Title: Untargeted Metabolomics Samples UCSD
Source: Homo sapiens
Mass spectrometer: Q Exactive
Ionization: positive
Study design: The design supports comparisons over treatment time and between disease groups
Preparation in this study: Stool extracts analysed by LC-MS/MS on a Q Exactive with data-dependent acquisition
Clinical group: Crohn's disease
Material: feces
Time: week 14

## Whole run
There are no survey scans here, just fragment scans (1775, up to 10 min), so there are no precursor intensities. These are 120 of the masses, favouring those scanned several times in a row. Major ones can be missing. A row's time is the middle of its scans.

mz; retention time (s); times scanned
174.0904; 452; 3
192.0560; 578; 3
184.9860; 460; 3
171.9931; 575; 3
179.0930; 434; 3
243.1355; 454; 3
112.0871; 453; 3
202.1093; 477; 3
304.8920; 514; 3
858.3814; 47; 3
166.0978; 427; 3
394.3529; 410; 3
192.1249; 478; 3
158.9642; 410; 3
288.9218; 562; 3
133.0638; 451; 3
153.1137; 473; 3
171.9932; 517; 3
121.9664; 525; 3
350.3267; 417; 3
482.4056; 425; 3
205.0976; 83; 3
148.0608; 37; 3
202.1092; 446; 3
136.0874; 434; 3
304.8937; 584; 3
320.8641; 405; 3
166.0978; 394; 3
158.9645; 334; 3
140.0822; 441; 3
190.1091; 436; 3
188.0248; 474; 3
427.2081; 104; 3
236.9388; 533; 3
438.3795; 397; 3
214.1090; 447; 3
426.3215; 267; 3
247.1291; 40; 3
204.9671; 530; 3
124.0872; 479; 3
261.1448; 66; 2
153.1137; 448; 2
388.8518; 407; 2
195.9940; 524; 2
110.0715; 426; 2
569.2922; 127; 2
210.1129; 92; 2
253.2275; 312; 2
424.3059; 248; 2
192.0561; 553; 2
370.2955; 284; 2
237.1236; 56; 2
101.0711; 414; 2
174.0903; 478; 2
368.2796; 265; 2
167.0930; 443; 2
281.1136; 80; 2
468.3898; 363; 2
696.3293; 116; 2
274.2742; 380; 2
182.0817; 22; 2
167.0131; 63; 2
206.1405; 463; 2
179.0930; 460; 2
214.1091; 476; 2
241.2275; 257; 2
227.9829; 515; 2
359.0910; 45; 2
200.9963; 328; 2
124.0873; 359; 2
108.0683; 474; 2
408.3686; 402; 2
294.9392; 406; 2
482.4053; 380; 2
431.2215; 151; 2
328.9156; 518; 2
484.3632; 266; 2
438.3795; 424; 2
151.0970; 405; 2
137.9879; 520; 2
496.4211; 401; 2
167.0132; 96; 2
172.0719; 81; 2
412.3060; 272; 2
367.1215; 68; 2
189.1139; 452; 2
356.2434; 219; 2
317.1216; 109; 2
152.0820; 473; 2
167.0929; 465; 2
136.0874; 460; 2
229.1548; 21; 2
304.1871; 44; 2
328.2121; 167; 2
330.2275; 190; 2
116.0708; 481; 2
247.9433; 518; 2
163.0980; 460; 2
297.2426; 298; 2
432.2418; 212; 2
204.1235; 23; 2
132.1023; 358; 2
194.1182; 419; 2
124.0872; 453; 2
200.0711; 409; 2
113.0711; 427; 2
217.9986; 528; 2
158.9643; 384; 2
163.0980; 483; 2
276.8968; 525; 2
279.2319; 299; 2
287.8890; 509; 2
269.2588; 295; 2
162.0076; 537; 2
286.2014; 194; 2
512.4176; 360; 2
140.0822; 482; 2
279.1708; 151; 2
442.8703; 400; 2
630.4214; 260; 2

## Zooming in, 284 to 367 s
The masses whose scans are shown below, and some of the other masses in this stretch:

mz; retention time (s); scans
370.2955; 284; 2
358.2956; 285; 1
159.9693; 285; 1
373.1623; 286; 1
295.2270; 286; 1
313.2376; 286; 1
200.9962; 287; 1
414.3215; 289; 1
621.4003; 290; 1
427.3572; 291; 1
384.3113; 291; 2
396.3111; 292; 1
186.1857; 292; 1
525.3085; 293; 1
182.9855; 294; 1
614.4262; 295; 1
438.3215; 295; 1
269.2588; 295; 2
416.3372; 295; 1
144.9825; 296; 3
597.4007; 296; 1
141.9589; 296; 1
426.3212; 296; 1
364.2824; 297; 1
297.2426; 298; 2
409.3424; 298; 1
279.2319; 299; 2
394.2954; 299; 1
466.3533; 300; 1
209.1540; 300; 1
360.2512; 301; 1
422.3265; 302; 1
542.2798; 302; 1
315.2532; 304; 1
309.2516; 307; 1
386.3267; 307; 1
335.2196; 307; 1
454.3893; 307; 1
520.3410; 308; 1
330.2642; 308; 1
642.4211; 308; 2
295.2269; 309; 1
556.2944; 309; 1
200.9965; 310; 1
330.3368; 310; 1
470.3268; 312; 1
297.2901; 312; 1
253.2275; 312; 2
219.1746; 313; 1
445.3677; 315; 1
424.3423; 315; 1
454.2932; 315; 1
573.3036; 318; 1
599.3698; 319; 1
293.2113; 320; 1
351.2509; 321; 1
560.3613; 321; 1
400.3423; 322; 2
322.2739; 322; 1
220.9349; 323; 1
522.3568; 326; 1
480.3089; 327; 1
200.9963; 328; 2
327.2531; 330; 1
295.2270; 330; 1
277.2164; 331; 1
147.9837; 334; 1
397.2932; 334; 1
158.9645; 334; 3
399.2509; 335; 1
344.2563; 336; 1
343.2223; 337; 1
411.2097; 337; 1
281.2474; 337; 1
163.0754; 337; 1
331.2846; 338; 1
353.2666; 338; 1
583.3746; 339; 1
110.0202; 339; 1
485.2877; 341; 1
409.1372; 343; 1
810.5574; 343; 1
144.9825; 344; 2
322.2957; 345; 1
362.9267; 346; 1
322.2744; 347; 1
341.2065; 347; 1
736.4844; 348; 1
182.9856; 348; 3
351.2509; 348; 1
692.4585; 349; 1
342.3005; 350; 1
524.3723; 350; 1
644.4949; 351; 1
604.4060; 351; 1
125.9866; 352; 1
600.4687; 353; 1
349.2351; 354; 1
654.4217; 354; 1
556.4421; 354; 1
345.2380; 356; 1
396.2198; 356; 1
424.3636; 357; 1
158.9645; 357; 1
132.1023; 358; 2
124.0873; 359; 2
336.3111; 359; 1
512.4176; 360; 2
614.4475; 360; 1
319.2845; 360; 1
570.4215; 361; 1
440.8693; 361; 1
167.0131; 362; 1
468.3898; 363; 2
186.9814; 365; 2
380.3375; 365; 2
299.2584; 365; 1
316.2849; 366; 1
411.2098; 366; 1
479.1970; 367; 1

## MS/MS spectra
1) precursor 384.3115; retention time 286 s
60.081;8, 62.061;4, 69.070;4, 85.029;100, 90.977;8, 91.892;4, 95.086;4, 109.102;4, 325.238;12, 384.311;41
acylcarnitine; CAR 15:1; C22H41NO4; [M+H]+.
Annotated peaks: 384.311 C22H42NO4+ (precursor) | 325.238 C19H33O4+ (loss of C3H9N) | 109.102 C8H13+ | 95.086 C7H11+ | 85.029 C4H5O2+ | 69.070 C5H9+ | 60.081 C3H10N+

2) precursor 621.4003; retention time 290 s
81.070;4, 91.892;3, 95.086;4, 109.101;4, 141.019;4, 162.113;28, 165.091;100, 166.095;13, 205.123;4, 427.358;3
Best ion formula, uncertain: C35H57O9+. Estimated probability 0.80.
Annotated peaks: 205.123 C13H17O2+ | 165.091 C10H13O2+ | 109.101 C8H13+

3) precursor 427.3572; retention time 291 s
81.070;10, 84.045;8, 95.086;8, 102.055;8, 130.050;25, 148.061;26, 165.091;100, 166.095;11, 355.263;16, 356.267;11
C29H47O2+; most likely C29H46O2 as [M+H]+. No structure assigned. Estimated probability 0.79. Class: Prenol lipids.
Possible structures for C29H46O2 [M+H]+ (probability): CC(C)=CCCC(C)=CCCC(C)CCCC1(C)CCc2c(C)c(O)c(C)c(C)c2O1: 15% | Cc1c(C)c2c(c(C)c1O)CCC(C)(CCCC(C)CC=CC(C)C=CCC(C)C)O2: 3% | CC(C)=CCCC(C)CCCC(C)=CCCC1(C)CCc2c(C)c(O)c(C)c(C)c2O1 (in silico): 3% | not listed: 79%
Annotated peaks: 355.263 C24H35O2+ (loss of C5H12) | 165.091 C10H13O2+ | 95.086 C7H11+ | 81.070 C6H9+

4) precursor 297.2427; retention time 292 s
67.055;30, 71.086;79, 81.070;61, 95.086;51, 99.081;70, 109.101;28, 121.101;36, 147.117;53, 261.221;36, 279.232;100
The ion is C18H33O3+. Estimated probability 1.00.
Annotated peaks: 279.232 C18H31O2+ (loss of H2O) | 261.221 C18H29O+ (loss of 2 H2O) | 147.117 C11H15+ | 121.101 C9H13+ (loss of C9H20O3) | 109.101 C8H13+ (loss of C10H20O3) | 99.081 C6H11O+ (loss of C12H22O2) | 95.086 C7H11+ | 81.070 C6H9+ | 71.086 C5H11+ | 67.055 C5H7+

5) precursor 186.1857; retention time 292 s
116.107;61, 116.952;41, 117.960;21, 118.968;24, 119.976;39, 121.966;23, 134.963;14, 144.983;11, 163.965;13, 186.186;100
Best ion formula, uncertain: C11H24NO+. Some main peaks are unassigned, so the spectrum may be mixed.

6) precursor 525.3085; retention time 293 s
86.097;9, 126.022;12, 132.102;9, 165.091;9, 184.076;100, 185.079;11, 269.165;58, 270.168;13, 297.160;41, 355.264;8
Fragments with one fitting formula: 132.102 C6H14NO2+, 86.097 C5H12N+.

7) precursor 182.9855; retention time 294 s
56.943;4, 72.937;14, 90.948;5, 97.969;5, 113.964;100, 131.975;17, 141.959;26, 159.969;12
Reads as inorganic or metal-containing ion. Estimated probability 0.80.

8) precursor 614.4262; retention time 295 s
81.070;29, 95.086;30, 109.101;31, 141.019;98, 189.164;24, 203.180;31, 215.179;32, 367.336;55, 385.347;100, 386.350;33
C33H60NO9+; most likely C33H56O9 as [M+NH4]+. No structure assigned. Estimated probability 0.98.
Annotated peaks: 385.347 C27H45O+ | 215.179 C16H23+ | 203.180 C15H23+ | 189.164 C14H21+ | 141.019 C6H5O4+ | 109.101 C8H13+ | 95.086 C7H11+ | 81.070 C6H9+

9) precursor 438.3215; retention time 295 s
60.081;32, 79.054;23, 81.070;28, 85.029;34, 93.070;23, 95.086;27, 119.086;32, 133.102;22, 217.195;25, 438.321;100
acylcarnitine; CAR 18:3;O; C25H43NO5; [M+H]+.
Annotated peaks: 438.321 C25H44NO5+ (precursor) | 217.195 C16H25+ | 133.102 C10H13+ | 119.086 C9H11+ | 95.086 C7H11+ | 93.070 C7H9+ | 85.029 C4H5O2+ | 81.070 C6H9+ | 79.054 C6H7+ | 60.081 C3H10N+

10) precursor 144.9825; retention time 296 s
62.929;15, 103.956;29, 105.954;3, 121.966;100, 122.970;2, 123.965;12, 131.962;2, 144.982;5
Reads as inorganic or metal-containing ion. Estimated probability 0.80.

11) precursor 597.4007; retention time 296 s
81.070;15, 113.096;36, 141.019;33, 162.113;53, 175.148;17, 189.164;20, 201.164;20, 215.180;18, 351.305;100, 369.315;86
Appears at about the same time as scan 8, and the two masses fit one molecule, C33H56O9, as [M+NH4]+ there and [M+H]+ here. That would make the ion C33H57O9+.
Annotated peaks: 369.315 C26H41O+ | 215.180 C16H23+ | 201.164 C15H21+ | 189.164 C14H21+ | 175.148 C13H19+ | 141.019 C6H5O4+ | 113.096 C7H13O+ | 81.070 C6H9+

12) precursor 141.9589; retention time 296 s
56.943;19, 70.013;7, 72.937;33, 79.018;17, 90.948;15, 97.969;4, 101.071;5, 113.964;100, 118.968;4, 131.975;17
Reads as inorganic or metal-containing ion. Estimated probability 0.80.

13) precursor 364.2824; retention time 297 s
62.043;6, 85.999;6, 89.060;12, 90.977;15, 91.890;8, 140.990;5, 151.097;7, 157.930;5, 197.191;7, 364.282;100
The ion is C20H39NNaO3+. This ion alone may not settle the call.

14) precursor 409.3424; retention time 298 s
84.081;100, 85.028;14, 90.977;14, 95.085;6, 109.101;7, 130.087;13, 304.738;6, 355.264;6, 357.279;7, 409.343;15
Likely the lipid FA 18:2 amide of lysine (C24H44N2O3, [M+H]+). Estimated probability 0.84.
Annotated peaks: 409.343 C24H45N2O3+ (precursor) | 130.087 C6H12NO2+ | 109.101 C8H13+ | 95.085 C7H11+ | 85.028 C4H5O2+ | 84.081 C5H10N+

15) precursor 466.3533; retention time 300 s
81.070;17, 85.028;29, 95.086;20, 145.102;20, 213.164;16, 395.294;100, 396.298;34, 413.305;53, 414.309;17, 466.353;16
C27H48NO5+; most likely C27H44O5 as [M+NH4]+. No structure assigned. Estimated probability 0.89.
Possible structures for C27H44O5 [M+NH4]+ (probability): CC(=CCCC(C)C1CCC2C3C(O)CC4CC(O)CCC4(C)C3CC(O)C12C)C(=O)O: 31% | C=CCC1C(O)C2C(CC(O)C3(C)C(C(C)CCC(=O)O)CCC23)C2(C)CCC(O)CC12: 7% | not listed: 62%
Annotated peaks: 466.353 C27H48NO5+ (precursor) | 413.305 C27H41O3+ (loss of 2 H2O + NH3) | 395.294 C27H39O2+ | 213.164 C16H21+ | 145.102 C11H13+ | 95.086 C7H11+ | 85.028 C4H5O2+ | 81.070 C6H9+

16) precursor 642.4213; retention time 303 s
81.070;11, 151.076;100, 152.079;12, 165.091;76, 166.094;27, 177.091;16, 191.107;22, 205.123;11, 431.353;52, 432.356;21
C34H60NO10+; most likely C34H56O10 as [M+NH4]+. No structure assigned. Estimated probability 0.93.
Annotated peaks: 431.353 C28H47O3+ | 205.123 C13H17O2+ | 191.107 C12H15O2+ | 177.091 C11H13O2+ | 165.091 C10H13O2+ | 151.076 C9H11O2+ | 81.070 C6H9+

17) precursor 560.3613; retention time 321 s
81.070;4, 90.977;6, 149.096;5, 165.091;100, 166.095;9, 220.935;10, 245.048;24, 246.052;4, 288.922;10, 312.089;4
C29H54NO7S+; most likely C29H50O7S as [M+NH4]+. No structure assigned. Estimated probability 0.85. Class: Prenol lipids. A better scan would help confirm this.
Possible structures for C29H50O7S [M+NH4]+ (probability): Cc1c(C)c2c(c(C)c1OS(=O)(=O)O)CCC(C)(CCCC(C)CCCC(C)(O)CCCC(C)(C)O)O2 (in silico): 12% | not listed: 88%
Annotated peaks: 245.048 C10H13O5S+ | 165.091 C10H13O2+ | 149.096 C10H13O+

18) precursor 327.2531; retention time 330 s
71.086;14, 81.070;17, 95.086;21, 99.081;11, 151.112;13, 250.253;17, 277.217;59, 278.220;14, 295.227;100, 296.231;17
C19H35O4+; most likely C19H34O4 as [M+H]+. No structure assigned. Estimated probability 0.95.
Annotated peaks: 295.227 C18H31O3+ (loss of CH4O) | 277.217 C18H29O2+ | 151.112 C10H15O+ (loss of C9H20O3) | 99.081 C6H11O+ | 95.086 C7H11+ | 81.070 C6H9+ | 71.086 C5H11+

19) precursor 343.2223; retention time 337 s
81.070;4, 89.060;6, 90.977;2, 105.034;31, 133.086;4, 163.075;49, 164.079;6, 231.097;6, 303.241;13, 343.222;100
Fragments with one fitting formula: 133.086 C6H13O3+, 89.060 C4H9O2+, 81.070 C6H9+. Candidate ion formulas, none certain: C17H31N2O5+, score 0.08.

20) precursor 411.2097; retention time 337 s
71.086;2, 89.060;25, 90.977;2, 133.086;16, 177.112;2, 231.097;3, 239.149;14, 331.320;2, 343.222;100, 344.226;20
Fragments with one fitting formula: 133.086 C6H13O3+, 89.060 C4H9O2+. Commonly read as 133.086 (polyethylene glycol unit), 89.060 (polyethylene glycol unit), though other structures fit.

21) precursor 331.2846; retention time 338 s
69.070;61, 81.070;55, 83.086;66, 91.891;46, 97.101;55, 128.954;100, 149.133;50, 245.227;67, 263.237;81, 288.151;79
Best ion formula, uncertain: C19H39O4+. Estimated probability 0.55.
Possible structures for C19H38O4 [M+H]+ (probability): 8-hydroxy-14-methoxy-2,2,14-trimethylpentadecanoic acid, COC(C)(C)CCCCCC(O)CCCCCC(C)(C)C(=O)O: 5% | methyl 10,18-dihydroxyoctadecanoate, COC(=O)CCCCCCCCC(O)CCCCCCCCO: 4% | methyl 9,18-dihydroxyoctadecanoate, COC(=O)CCCCCCCC(O)CCCCCCCCCO: 3% | not listed: 88%
Annotated peaks: 263.237 C18H31O+ | 245.227 C18H29+ | 149.133 C11H17+ | 97.101 C7H13+ | 83.086 C6H11+ | 81.070 C6H9+ | 69.070 C5H9+

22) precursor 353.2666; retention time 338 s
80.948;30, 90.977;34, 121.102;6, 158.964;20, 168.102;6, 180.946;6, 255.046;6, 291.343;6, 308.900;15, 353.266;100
The ion is C19H38NaO4+. This ion alone may not settle the call. Some main peaks are unassigned, so the spectrum may be mixed.

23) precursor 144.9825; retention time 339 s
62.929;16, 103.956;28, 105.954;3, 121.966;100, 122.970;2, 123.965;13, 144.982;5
Reads as inorganic or metal-containing ion. Estimated probability 0.80.

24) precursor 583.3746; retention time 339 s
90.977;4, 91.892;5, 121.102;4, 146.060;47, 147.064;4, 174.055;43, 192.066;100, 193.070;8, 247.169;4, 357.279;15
C34H51N2O6+; most likely C34H47NO6 as [M+NH4]+. No structure assigned. Estimated probability 0.80. Class: Steroids and steroid derivatives.
Possible structures for C34H47NO6 [M+NH4]+ (probability): CC(CCC(=O)O)C1CCC2C3C(O)CC4CC(OC(=O)CC5C(=O)Nc6ccccc65)CCC4(C)C3CCC12C (in silico): 13% | CC(CCC(=O)O)C1CCC2C3CC(O)C4CC(OC(=O)CC5C(=O)Nc6ccccc65)CCC4(C)C3CCC12C (in silico): 7% | not listed: 80%
Annotated peaks: 357.279 C24H37O2+ | 192.066 C10H10NO3+ | 174.055 C10H8NO2+ | 146.060 C9H8NO+

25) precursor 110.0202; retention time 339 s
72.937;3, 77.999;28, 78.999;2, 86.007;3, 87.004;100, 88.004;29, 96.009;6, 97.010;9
Reads as inorganic or metal-containing ion. A better scan would help confirm this. Estimated probability 0.89.

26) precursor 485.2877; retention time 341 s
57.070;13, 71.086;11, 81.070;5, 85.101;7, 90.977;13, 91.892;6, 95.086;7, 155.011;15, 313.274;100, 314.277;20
A weak lead: LPG 16:0, C22H45O9P, [M+H]+. Estimated probability 0.63.
Annotated peaks: 313.274 C19H37O3+ (loss of C3H9O6P) | 155.011 C3H8O5P+ | 95.086 C7H11+ | 85.101 C6H13+ | 81.070 C6H9+ | 71.086 C5H11+ | 57.070 C4H9+

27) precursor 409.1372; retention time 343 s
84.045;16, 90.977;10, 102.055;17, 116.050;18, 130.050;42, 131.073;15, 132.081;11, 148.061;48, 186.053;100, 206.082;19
[M+H]+ of C20H19F3N2O4, probably Trifloxystrobin, CON=C(C(=O)OC)c1ccccc1CON=C(C)c1cccc(C(F)(F)F)c1. Estimated probability 0.86. Class: Benzene and substituted derivatives.
Possible structures for C20H19F3N2O4 [M+H]+ (probability): Trifloxystrobin, CON=C(C(=O)OC)c1ccccc1CON=C(C)c1cccc(C(F)(F)F)c1: 86% | not listed: 14%
Annotated peaks: 206.082 C11H12NO3+ | 186.053 C9H7F3N+ | 148.061 C5H10NO4+ | 132.081 C9H10N+ | 130.050 C5H8NO3+ | 116.050 C8H6N+ | 102.055 C4H8NO2+ | 84.045 C4H6NO+

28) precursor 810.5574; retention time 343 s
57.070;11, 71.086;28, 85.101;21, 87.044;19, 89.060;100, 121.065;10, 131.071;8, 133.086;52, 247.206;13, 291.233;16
C41H80NO14+; most likely C41H76O14 as [M+NH4]+. No structure assigned. Estimated probability 0.95.
Possible structures for C41H76O14 [M+NH4]+ (probability): CCCCCCCCCc1ccc(OCCOCCOCCOCCOCCOCCOCCOCCOCCOCCOCCOCCOCCO)cc1: 44% | CCCCCC(C)(CC)c1ccc(OCCOCCOCCOCCOCCOCCOCCOCCOCCOCCOCCOCCOCCO)cc1: 4% | CCCCCCC(C)(C)c1ccc(OCCOCCOCCOCCOCCOCCOCCOCCOCCOCCOCCOCCOCCO)cc1: 4% | CCC(C)CCC(CC)c1ccc(OCCOCCOCCOCCOCCOCCOCCOCCOCCOCCOCCOCCOCCO)cc1: 3% | not listed: 45%
Annotated peaks: 291.233 C19H31O2+ | 247.206 C17H27O+ | 133.086 C6H13O3+ | 131.071 C6H11O3+ | 121.065 C8H9O+ | 89.060 C4H9O2+ | 87.044 C4H7O2+ | 85.101 C6H13+ | 71.086 C5H11+ | 57.070 C4H9+

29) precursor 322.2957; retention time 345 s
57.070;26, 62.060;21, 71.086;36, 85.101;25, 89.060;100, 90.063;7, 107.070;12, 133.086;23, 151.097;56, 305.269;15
The ion is C17H40NO4+. Estimated probability 1.00. Class: Organooxygen compounds.
Annotated peaks: 305.269 C17H37O4+ (loss of NH3) | 151.097 C6H15O4+ (loss of C11H25N) | 107.070 C4H11O3+ | 85.101 C6H13+ | 71.086 C5H11+ | 57.070 C4H9+

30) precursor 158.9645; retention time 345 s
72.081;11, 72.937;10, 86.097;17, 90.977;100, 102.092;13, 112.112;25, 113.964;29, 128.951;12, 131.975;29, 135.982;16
Reads as salt cluster ion. Estimated probability 0.80.

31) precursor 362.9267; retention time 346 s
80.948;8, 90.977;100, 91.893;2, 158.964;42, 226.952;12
Reads as salt cluster ion. Estimated probability 0.80.

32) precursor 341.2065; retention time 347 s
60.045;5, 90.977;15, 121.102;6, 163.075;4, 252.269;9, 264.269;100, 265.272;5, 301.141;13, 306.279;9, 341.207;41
Fragments with one fitting formula: 121.102 C9H13+, 60.045 C2H6NO+.

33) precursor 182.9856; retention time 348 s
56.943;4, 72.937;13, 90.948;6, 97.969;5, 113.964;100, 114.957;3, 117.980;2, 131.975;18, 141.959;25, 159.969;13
Reads as inorganic or metal-containing ion. Estimated probability 0.80.

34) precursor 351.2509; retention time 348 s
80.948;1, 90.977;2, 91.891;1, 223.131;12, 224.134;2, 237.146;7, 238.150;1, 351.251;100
C19H36NaO4+; most likely C19H36O4 as [M+Na]+. No structure assigned. Estimated probability 0.86.
Annotated peaks: 351.251 C19H36NaO4+ (precursor) | 237.146 C12H22NaO3+ (loss of C7H14O) | 223.131 C11H20NaO3+ (loss of C8H16O)

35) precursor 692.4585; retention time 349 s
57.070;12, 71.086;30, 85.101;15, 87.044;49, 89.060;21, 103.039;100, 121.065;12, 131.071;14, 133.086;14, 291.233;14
[M+NH4]+ of C35H62O12; a weak lead is CCCCCCCCCc1ccc(OCCOCCOCCOCCOCCOCCOCCOCCOCCOCC(=O)O)cc1 or something close to it. Estimated probability 0.53.
Possible structures for C35H62O12 [M+NH4]+ (probability): CCCCCCCCCc1ccc(OCCOCCOCCOCCOCCOCCOCCOCCOCCOCC(=O)O)cc1: 42% | CCC(C)CCC(CC)c1ccc(OCCOCCOCCOCCOCCOCCOCCOCCOCCOCC(=O)O)cc1: 6% | not listed: 52%
Annotated peaks: 291.233 C19H31O2+ | 133.086 C6H13O3+ | 131.071 C6H11O3+ | 121.065 C8H9O+ | 103.039 C4H7O3+ | 89.060 C4H9O2+ | 87.044 C4H7O2+ | 85.101 C6H13+ | 71.086 C5H11+ | 57.070 C4H9+

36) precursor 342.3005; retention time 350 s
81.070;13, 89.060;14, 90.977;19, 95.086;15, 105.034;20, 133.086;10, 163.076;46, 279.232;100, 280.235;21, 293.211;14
Best ion formula, uncertain: C20H40NO3+. Estimated probability 0.87.
Annotated peaks: 279.232 C18H31O2+ | 105.034 C7H5O+ | 95.086 C7H11+ | 81.070 C6H9+

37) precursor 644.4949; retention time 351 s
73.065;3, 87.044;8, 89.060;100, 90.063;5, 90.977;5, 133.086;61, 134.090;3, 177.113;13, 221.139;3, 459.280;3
C32H70NO11+; most likely C32H66O11 as [M+NH4]+. No structure assigned. Estimated probability 0.88.
Possible structures for C32H66O11 [M+NH4]+ (probability): CCCCCCCCCCCCOCCOCCOCCOCCOCCOCCOCCOCCOCCOCCO: 37% | CC(C)CC(C)CC(CC(C)C)OCCOCCOCCOCCOCCOCCOCCOCCOCCOCCO: 6% | CCCCCCCCCCC(C)OCCOCCOCCOCCOCCOCCOCCOCCOCCOCCO (in silico): 4% | not listed: 53%
Annotated peaks: 177.113 C8H17O4+ | 133.086 C6H13O3+ | 89.060 C4H9O2+ | 87.044 C4H7O2+

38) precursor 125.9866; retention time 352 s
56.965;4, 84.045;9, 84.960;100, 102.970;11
Likely calcium adduct ion: CaC3H4NO2+. Estimated probability 0.65.

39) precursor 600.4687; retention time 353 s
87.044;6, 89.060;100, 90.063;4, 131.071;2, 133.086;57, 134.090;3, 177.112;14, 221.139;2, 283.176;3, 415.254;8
Likely Polidocanol, CCCCCCCCCCCCOCCOCCOCCOCCOCCOCCOCCOCCOCCO or a close isomer (C30H62O10, [M+NH4]+). Estimated probability 0.85. Class: Organooxygen compounds.
Annotated peaks: 415.254 C18H39O10+ (loss of C12H27N) | 177.112 C8H17O4+ | 133.086 C6H13O3+ | 89.060 C4H9O2+ | 87.044 C4H7O2+

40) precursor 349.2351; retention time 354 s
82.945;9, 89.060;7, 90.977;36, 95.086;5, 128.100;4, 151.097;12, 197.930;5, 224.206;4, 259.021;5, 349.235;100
The ion is C19H34NaO4+. This ion alone may not settle the call.

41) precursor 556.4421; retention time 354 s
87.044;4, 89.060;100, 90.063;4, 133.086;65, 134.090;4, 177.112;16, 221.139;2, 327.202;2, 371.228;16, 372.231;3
Likely Octaethylene glycol monododecyl ether, CCCCCCCCCCCCOCCOCCOCCOCCOCCOCCOCCOCCO or a close isomer (C28H58O9, [M+NH4]+). Estimated probability 0.74. Class: Organooxygen compounds.
Annotated peaks: 371.228 C16H35O9+ (loss of C12H27N) | 177.112 C8H17O4+ | 133.086 C6H13O3+ | 89.060 C4H9O2+ | 87.044 C4H7O2+

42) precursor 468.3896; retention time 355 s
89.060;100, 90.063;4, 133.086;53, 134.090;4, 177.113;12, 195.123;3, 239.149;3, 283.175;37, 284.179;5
C24H54NO7+; most likely C24H50O7 as [M+NH4]+. No structure assigned. Estimated probability 0.90.
Possible structures for C24H50O7 [M+NH4]+ (probability): Hexaethylene glycol monododecyl ether, CCCCCCCCCCCCOCCOCCOCCOCCOCCOCCO: 15% | CCCCCCCCCCC(C)OCCOCCOCCOCCOCCOCCO (in silico): 5% | CCCCCCCC(CCCC)OCCOCCOCCOCCOCCOCCO: 4% | not listed: 76%
Annotated peaks: 283.175 C12H27O7+ (loss of C12H27N)

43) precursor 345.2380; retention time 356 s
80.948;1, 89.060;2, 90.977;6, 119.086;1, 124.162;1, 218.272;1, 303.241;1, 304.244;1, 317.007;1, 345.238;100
Fragments with one fitting formula: 119.086 C9H11+, 89.060 C4H9O2+. Commonly read as 89.060 (polyethylene glycol unit), though other structures fit.

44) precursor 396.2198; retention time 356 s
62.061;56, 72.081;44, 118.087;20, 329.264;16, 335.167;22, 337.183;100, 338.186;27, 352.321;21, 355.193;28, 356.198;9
Fragments with one fitting formula: 118.087 C5H12NO2+, 72.081 C4H10N+, 62.061 C2H8NO+. Candidate ion formulas, none certain: C21H34NO4S+, score 0.43.

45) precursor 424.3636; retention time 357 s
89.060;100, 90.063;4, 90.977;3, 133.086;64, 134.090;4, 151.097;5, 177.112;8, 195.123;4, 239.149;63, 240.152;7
Likely Laureth-5, CCCCCCCCCCCCOCCOCCOCCOCCOCCO or a close isomer (C22H46O6, [M+NH4]+). Estimated probability 0.78.
Possible structures for C22H46O6 [M+NH4]+ (probability): Laureth-5, CCCCCCCCCCCCOCCOCCOCCOCCOCCO: 49% | CCCCCCCCCCC(C)OCCOCCOCCOCCOCCO: 17% | CCCCCCCCCC(CC)OCCOCCOCCOCCOCCO: 9% | CCCCCCCC(CCCC)OCCOCCOCCOCCOCCO: 4% | not listed: 21%
Annotated peaks: 239.149 C10H23O6+ (loss of C12H27N) | 151.097 C6H15O4+

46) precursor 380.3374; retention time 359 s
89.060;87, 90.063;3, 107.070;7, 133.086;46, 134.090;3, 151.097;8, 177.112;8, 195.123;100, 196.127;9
[M+NH4]+ of C20H42O5; a weak lead is 3,6,9,12-Tetraoxatetracosan-1-ol, CCCCCCCCCCCCOCCOCCOCCOCCO or something close to it. Estimated probability 0.69.
Annotated peaks: 195.123 C8H19O5+ (loss of C12H27N) | 151.097 C6H15O4+ | 107.070 C4H11O3+

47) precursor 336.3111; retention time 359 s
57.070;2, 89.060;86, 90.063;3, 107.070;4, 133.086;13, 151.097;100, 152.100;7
Likely Triethylene Glycol Monododecyl Ether, CCCCCCCCCCCCOCCOCCOCCO or a close isomer (C18H38O4, [M+NH4]+). Estimated probability 0.78. Class: Organooxygen compounds.
Annotated peaks: 151.097 C6H15O4+ (loss of C12H27N)

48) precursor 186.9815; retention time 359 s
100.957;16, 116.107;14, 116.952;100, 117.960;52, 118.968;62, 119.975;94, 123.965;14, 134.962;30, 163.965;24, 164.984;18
Reads as inorganic or metal-containing ion. Estimated probability 0.80.

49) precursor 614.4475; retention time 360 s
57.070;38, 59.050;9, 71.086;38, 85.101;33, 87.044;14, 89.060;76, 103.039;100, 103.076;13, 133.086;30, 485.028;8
[M+NH4]+ of C30H60O11; a weak lead is CCCCCCCCCCCCOCCOCCOCCOCCOCCOCCOCCOCCOCC(=O)O or something close to it. Estimated probability 0.70.
Annotated peaks: 133.086 C6H13O3+ | 103.076 C5H11O2+ | 103.039 C4H7O3+ | 89.060 C4H9O2+ | 87.044 C4H7O2+ | 85.101 C6H13+ | 71.086 C5H11+ | 59.050 C3H7O+ | 57.070 C4H9+

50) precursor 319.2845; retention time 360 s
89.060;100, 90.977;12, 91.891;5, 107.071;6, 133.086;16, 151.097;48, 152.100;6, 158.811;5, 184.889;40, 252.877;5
Elutes with scan 47, and together they fit one molecule, C18H38O4, as [M+NH4]+ there and [M+H]+ here. Likely Triethylene Glycol Monododecyl Ether, CCCCCCCCCCCCOCCOCCOCCO or a close isomer (C18H38O4, [M+H]+). Estimated probability 0.77.
Annotated peaks: 151.097 C6H15O4+ (loss of C12H24) | 107.071 C4H11O3+

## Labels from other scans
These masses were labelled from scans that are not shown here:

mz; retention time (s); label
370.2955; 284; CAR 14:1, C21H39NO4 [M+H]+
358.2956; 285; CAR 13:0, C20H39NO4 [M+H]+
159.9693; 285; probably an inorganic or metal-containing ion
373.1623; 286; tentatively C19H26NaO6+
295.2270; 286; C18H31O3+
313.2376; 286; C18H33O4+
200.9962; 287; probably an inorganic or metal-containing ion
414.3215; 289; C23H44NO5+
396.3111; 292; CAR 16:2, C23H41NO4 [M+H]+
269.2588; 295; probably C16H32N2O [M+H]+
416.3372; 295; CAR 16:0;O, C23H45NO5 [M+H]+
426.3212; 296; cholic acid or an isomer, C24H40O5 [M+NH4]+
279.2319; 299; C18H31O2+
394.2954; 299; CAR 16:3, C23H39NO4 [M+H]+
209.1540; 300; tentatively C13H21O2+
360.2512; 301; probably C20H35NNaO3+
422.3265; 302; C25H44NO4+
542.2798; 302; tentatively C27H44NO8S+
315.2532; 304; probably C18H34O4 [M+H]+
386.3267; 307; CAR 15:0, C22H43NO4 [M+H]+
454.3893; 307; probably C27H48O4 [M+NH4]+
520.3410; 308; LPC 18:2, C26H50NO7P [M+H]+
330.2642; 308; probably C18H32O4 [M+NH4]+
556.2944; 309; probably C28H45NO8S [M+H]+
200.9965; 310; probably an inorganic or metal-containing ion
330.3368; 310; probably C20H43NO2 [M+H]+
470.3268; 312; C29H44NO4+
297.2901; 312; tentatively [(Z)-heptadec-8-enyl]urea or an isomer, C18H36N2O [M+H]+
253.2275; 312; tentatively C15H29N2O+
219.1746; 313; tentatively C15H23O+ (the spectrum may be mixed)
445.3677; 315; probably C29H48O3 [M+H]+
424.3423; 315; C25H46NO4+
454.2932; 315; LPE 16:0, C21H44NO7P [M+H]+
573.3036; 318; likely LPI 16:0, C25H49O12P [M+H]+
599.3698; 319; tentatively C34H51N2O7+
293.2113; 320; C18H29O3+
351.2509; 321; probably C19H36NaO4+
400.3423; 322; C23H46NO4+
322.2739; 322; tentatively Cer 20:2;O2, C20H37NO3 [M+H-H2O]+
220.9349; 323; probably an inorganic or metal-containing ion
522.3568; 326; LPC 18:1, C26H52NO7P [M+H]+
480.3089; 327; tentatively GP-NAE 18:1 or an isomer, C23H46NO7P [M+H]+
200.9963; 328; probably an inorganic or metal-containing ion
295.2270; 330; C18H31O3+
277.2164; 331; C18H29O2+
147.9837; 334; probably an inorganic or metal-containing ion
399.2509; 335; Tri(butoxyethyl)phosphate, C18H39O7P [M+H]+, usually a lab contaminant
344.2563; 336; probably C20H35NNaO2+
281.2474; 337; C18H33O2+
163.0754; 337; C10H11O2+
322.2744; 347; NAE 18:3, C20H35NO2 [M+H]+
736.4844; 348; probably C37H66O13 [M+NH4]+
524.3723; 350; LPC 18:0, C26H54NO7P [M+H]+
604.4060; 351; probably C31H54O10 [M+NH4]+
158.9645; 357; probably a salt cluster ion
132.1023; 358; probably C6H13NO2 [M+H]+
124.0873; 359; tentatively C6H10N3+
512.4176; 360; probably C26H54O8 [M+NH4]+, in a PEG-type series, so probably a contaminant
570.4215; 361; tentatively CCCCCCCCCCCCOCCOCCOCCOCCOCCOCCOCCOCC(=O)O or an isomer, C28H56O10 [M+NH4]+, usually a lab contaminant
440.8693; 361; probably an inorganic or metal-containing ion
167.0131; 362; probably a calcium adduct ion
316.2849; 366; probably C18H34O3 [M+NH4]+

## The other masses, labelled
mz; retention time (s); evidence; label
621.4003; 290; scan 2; tentatively C35H57O9+
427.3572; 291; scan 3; probably C29H46O2 [M+H]+
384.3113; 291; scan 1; CAR 15:1, C22H41NO4 [M+H]+
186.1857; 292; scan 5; tentatively C11H24NO+ (the spectrum may be mixed)
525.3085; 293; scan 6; no label
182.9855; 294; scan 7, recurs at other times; probably an inorganic or metal-containing ion (perhaps background, or a peak's tail)
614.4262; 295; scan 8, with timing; probably [M+NH4]+ of the molecule that gives 597.4007 (C33H56O9)
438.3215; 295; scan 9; CAR 18:3;O, C25H43NO5 [M+H]+
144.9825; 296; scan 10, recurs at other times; probably an inorganic or metal-containing ion (perhaps background, or a peak's tail)
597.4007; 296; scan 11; probably C33H56O9 [M+H]+
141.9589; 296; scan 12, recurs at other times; probably an inorganic or metal-containing ion (perhaps background, or a peak's tail)
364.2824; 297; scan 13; probably C20H39NNaO3+
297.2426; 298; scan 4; C18H33O3+
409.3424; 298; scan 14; likely FA 18:2 amide of lysine, C24H44N2O3 [M+H]+
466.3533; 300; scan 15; probably C27H44O5 [M+NH4]+
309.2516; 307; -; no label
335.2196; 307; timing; probably [M+Na]+ of the molecule that gives 330.2642 (C18H32O4)
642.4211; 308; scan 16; probably C34H56O10 [M+NH4]+
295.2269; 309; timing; probably [M+H-H2O]+ of the molecule that gives 330.2642 (C18H32O4)
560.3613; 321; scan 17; probably C29H50O7S [M+NH4]+
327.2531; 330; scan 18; probably C19H34O4 [M+H]+
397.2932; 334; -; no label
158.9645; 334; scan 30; probably a salt cluster ion
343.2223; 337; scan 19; no label
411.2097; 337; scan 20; no label
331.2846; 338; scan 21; tentatively C19H39O4+
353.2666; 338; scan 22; probably C19H38NaO4+ (the spectrum may be mixed)
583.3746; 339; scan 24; probably C34H47NO6 [M+NH4]+
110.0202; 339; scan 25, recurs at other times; probably an inorganic or metal-containing ion (perhaps background, or a peak's tail)
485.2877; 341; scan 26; tentatively LPG 16:0, C22H45O9P [M+H]+
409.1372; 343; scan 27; likely Trifloxystrobin, C20H19F3N2O4 [M+H]+
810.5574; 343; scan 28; probably C41H76O14 [M+NH4]+
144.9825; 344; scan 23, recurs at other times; probably an inorganic or metal-containing ion (perhaps background, or a peak's tail)
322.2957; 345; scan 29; C17H40NO4+
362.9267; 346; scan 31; probably a salt cluster ion
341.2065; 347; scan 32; no label
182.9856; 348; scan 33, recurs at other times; probably an inorganic or metal-containing ion (perhaps background, or a peak's tail)
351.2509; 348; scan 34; probably C19H36O4 [M+Na]+
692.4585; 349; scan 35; tentatively CCCCCCCCCc1ccc(OCCOCCOCCOCCOCCOCCOCCOCCOCCOCC(=O)O)cc1 or an isomer, C35H62O12 [M+NH4]+, usually a lab contaminant
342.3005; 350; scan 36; tentatively C20H40NO3+
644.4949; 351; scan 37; probably C32H66O11 [M+NH4]+, in a PEG-type series, so probably a contaminant
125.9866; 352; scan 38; probably a calcium adduct ion
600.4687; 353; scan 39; likely Polidocanol or an isomer, C30H62O10 [M+NH4]+, usually a lab contaminant
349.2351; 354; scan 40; probably C19H34NaO4+
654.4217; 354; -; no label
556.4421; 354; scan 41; likely Octaethylene glycol monododecyl ether or an isomer, C28H58O9 [M+NH4]+, usually a lab contaminant
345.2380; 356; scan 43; no label
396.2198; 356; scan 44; no label
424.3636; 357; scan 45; likely Laureth-5 or an isomer, C22H46O6 [M+NH4]+, usually a lab contaminant
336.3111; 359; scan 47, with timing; probably [M+NH4]+ of the molecule that gives 319.2845 (likely Triethylene Glycol Monododecyl Ether or an isomer), usually a lab contaminant
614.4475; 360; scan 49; tentatively CCCCCCCCCCCCOCCOCCOCCOCCOCCOCCOCCOCCOCC(=O)O or an isomer, C30H60O11 [M+NH4]+, usually a lab contaminant
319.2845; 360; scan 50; likely Triethylene Glycol Monododecyl Ether or an isomer, C18H38O4 [M+H]+, usually a lab contaminant
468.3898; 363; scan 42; probably C24H50O7 [M+NH4]+, in a PEG-type series, so probably a contaminant
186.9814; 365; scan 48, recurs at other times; probably an inorganic or metal-containing ion (perhaps background, or a peak's tail)
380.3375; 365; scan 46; tentatively 3,6,9,12-Tetraoxatetracosan-1-ol or an isomer, C20H42O5 [M+NH4]+, usually a lab contaminant
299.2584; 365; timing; probably [M+H]+ of the molecule that gives 316.2849 (C18H34O3)
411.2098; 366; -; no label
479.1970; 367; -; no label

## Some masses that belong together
- At 296 s, 2 masses probably come from one molecule, C33H56O9: 597.4007 [M+H]+ and 614.4262 [M+NH4]+.
- At 308 s, 3 masses probably come from one molecule, C18H32O4: 330.2642 [M+NH4]+, 335.2196 [M+Na]+ and 295.2269 [M+H-H2O]+.
- At 360 s, 2 masses probably come from one molecule, likely Triethylene Glycol Monododecyl Ether or an isomer (C18H38O4), usually a lab contaminant: 319.2845 [M+H]+ and 336.3111 [M+NH4]+.
- At 366 s, 2 masses probably come from one molecule, C18H34O3: 316.2849 [M+NH4]+ and 299.2584 [M+H]+.